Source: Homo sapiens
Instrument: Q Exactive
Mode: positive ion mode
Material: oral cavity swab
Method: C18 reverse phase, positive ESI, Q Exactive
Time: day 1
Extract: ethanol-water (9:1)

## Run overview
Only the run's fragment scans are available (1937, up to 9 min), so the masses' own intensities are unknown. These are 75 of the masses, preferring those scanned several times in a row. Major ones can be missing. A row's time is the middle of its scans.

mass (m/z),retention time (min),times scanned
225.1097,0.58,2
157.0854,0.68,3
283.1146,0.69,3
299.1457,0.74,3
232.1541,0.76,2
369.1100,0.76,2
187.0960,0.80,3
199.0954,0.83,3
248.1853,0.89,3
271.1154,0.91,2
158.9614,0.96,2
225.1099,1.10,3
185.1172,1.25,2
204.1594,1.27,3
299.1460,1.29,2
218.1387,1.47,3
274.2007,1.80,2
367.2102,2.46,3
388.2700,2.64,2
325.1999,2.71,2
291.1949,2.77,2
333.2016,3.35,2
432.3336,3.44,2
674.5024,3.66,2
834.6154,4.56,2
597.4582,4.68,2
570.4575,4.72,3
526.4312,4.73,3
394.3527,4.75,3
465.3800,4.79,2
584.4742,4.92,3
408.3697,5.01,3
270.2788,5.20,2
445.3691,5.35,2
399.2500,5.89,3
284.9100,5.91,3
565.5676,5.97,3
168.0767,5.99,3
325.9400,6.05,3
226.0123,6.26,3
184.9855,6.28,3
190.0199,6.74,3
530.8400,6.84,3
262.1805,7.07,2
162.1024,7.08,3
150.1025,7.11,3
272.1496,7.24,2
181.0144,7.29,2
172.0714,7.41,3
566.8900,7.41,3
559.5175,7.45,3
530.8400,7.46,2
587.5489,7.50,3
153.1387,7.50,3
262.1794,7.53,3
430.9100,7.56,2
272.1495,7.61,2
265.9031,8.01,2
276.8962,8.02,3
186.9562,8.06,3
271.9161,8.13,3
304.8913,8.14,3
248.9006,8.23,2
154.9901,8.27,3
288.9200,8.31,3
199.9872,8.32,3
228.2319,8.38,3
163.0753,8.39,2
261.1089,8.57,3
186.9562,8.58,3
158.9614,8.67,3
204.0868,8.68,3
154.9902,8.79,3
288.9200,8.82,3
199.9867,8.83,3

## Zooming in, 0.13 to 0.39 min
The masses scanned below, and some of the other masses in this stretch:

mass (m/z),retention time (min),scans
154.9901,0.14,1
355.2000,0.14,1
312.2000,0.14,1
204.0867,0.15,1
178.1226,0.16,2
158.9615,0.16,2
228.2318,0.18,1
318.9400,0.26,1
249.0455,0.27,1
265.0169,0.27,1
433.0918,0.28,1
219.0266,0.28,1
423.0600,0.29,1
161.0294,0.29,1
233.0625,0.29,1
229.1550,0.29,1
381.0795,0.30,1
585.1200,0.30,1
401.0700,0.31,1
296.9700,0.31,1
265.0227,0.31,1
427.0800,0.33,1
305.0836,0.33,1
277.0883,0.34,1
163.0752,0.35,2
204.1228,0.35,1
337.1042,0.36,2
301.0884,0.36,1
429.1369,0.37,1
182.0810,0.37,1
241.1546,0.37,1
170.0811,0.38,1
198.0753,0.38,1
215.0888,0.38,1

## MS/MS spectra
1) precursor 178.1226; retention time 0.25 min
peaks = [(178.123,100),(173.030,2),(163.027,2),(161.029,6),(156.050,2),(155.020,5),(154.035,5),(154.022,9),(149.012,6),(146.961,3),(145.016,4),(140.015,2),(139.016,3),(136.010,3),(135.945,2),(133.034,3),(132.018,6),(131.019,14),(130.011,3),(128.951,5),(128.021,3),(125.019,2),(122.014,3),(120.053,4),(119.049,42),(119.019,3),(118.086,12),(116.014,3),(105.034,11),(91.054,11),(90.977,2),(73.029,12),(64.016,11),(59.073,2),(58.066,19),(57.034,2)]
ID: Likely formula C11H15NO ([M+H]+, ion C11H16NO+).

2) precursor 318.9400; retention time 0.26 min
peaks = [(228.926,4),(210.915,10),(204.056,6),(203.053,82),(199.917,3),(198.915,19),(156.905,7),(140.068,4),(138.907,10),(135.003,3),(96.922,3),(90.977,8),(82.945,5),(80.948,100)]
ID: Reads as inorganic or metal-containing ion. (p = 0.80)

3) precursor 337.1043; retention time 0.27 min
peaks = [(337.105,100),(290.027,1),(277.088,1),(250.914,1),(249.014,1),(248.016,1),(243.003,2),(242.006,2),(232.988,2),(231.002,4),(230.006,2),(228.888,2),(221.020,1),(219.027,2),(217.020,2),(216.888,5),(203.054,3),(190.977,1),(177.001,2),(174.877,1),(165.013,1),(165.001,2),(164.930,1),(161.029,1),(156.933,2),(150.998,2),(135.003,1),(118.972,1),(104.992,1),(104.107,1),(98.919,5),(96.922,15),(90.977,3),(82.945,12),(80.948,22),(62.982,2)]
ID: Ion formula probably C18H18NaO5+. Another ion of the same compound would help confirm this.

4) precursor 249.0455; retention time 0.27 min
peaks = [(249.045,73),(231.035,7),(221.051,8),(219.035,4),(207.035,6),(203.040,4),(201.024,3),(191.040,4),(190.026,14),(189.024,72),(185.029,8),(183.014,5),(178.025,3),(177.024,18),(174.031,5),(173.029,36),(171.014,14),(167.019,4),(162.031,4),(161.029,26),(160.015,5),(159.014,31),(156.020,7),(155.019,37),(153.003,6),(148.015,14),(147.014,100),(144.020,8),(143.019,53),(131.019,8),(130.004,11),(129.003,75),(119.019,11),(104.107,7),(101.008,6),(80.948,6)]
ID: Neutral losses: C2H4O2 to 189.024.

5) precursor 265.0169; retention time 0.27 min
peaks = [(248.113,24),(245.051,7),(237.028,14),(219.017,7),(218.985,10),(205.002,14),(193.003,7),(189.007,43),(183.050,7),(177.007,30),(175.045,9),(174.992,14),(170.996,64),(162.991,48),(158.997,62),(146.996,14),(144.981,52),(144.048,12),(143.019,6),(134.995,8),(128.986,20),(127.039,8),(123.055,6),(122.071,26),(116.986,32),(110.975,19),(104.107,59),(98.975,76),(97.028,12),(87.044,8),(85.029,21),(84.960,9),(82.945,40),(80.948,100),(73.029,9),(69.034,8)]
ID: Probably not a sample metabolite as such: calcium adduct ion, CaC12H10O3Na+. (p = 0.73)

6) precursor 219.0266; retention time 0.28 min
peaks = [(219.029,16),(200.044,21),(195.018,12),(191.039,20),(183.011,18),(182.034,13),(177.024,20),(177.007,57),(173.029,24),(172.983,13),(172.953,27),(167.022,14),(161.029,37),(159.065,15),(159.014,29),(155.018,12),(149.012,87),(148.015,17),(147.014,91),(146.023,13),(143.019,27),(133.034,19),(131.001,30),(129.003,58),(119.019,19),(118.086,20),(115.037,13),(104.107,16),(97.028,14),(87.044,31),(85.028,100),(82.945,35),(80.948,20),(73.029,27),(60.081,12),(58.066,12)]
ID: Ion formula probably C6H12KO6+. A better scan would help confirm this. Some main peaks are unassigned, so the spectrum may be mixed.

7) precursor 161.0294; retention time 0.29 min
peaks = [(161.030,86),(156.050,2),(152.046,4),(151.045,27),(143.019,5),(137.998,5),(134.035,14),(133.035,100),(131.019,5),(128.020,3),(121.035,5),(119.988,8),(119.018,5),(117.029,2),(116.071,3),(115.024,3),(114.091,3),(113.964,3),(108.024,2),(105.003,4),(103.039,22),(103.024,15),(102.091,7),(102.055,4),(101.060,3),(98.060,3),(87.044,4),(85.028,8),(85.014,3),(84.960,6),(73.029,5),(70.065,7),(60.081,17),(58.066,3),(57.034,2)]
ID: Probably not a sample metabolite as such: magnesium adduct ion, MgC4H9O5+. A better scan would help confirm this. (p = 0.92)

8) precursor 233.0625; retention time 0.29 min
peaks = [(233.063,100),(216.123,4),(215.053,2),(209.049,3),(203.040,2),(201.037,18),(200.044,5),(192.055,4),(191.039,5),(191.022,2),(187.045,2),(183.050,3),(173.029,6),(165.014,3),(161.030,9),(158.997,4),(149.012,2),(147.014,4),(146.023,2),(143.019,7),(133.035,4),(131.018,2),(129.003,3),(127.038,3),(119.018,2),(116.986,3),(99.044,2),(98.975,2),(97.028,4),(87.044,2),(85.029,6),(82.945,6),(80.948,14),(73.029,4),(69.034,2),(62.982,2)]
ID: Ion formula C7H14NaO7+; adduct and structure open. A better scan would help confirm this.

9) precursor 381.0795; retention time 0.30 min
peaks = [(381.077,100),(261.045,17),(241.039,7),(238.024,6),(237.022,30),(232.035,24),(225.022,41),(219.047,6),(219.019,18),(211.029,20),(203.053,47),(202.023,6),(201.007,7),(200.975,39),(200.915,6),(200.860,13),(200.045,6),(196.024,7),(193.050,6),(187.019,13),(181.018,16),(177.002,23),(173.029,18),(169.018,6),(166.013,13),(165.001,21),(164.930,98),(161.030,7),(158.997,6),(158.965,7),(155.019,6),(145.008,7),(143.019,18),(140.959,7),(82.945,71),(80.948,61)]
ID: Ion formula probably C12H22KO11+. A better scan would help confirm this.

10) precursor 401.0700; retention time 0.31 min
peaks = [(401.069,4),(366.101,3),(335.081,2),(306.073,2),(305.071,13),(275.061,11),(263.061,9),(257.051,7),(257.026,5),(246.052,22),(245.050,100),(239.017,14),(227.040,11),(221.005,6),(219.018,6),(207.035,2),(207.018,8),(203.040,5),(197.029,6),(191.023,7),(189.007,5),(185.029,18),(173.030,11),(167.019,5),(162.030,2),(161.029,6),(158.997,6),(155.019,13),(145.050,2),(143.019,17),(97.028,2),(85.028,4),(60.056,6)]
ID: Neutral losses: C6H10O5 to 239.017. Formula candidates: C10H18N4O11P+ 0.27.

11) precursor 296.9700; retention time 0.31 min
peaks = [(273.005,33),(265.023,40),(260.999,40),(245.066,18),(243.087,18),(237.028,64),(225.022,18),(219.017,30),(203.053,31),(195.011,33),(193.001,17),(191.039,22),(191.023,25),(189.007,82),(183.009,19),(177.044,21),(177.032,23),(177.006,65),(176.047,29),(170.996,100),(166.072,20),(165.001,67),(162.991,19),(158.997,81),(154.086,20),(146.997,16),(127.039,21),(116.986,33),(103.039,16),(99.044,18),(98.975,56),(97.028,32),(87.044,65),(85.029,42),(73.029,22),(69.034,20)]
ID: Reads as metal adduct ion. (p = 0.59)

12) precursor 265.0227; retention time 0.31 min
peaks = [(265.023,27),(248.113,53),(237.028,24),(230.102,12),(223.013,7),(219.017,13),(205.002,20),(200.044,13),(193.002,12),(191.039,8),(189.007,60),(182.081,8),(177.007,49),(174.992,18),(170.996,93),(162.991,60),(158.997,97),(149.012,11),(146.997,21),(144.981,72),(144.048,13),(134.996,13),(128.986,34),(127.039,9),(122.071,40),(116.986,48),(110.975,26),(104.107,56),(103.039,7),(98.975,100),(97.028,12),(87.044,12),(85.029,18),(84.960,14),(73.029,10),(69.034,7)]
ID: Probably not a sample metabolite as such: calcium adduct ion, CaC7H13O8+. (p = 0.97)

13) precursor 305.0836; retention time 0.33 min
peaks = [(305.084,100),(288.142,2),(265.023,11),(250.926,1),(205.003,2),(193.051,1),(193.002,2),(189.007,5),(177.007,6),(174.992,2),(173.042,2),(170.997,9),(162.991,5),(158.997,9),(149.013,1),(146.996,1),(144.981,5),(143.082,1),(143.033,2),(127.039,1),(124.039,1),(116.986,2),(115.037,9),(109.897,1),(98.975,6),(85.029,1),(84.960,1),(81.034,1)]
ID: Reads as metal adduct ion. (p = 0.60)

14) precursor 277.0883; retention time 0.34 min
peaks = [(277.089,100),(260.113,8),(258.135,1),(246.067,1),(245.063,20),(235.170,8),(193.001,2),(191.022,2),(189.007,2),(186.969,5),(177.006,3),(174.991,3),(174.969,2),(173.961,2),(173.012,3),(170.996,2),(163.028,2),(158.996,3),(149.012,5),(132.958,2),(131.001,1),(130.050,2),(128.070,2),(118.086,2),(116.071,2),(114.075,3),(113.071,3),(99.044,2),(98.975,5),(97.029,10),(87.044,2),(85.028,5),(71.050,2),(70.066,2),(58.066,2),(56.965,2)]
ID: Reads as metal adduct ion. (p = 0.61)

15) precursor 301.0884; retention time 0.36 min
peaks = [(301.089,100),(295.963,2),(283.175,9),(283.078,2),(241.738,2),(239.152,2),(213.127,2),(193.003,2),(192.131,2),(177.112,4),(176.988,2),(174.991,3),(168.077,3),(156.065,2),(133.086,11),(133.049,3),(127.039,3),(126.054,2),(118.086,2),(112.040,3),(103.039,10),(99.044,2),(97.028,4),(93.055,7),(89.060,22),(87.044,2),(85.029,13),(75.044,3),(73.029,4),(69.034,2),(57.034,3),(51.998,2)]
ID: Ion formula C11H18NaO8+; adduct and structure open. A better scan would help confirm this. (p = 0.92).
Peak formulas, by exact mass: 301.089 = C11H18NaO8+ precursor; 283.078 = C11H16NaO7+ loss of H2O; 177.112 = C8H17O4+; 133.086 = C6H13O3+; 133.049 = C5H9O4+; 127.039 = C6H7O3+; 103.039 = C4H7O3+; 99.044 = C5H7O2+; 97.028 = C5H5O2+; 93.055 = C3H9O3+; 89.060 = C4H9O2+; 87.044 = C4H7O2+; 85.029 = C4H5O2+; 75.044 = C3H7O2+; 73.029 = C3H5O2+; 69.034 = C4H5O+; 57.034 = C3H5O+

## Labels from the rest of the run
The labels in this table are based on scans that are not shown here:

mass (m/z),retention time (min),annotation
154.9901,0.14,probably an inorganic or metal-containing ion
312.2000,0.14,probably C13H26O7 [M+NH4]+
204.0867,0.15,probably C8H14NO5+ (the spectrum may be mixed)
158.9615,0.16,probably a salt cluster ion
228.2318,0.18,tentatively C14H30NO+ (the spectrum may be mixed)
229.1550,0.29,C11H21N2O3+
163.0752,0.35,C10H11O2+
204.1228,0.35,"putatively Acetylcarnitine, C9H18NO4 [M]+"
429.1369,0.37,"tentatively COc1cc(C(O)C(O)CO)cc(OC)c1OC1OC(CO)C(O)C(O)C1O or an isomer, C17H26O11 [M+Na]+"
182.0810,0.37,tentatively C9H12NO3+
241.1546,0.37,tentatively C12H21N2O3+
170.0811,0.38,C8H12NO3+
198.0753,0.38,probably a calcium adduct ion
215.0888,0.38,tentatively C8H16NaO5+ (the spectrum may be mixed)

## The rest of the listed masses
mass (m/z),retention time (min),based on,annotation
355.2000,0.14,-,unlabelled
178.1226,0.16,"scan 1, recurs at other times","probably C11H15NO [M+H]+ (perhaps background, or a peak's tail)"
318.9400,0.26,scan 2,probably an inorganic or metal-containing ion
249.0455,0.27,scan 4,unlabelled
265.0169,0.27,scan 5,probably a calcium adduct ion
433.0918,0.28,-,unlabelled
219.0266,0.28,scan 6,tentatively C6H12KO6+ (the spectrum may be mixed)
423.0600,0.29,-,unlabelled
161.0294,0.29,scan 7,probably a magnesium adduct ion
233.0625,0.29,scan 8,probably C7H14NaO7+
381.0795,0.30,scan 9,tentatively C12H22KO11+
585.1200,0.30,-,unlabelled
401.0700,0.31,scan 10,unlabelled
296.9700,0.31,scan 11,probably a metal adduct ion
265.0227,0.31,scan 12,probably a calcium adduct ion
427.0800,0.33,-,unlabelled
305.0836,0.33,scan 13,probably a metal adduct ion
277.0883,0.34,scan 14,probably a metal adduct ion
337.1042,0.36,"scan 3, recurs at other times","tentatively C18H18NaO5+ (perhaps background, or a peak's tail)"
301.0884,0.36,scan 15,probably C11H18NaO8+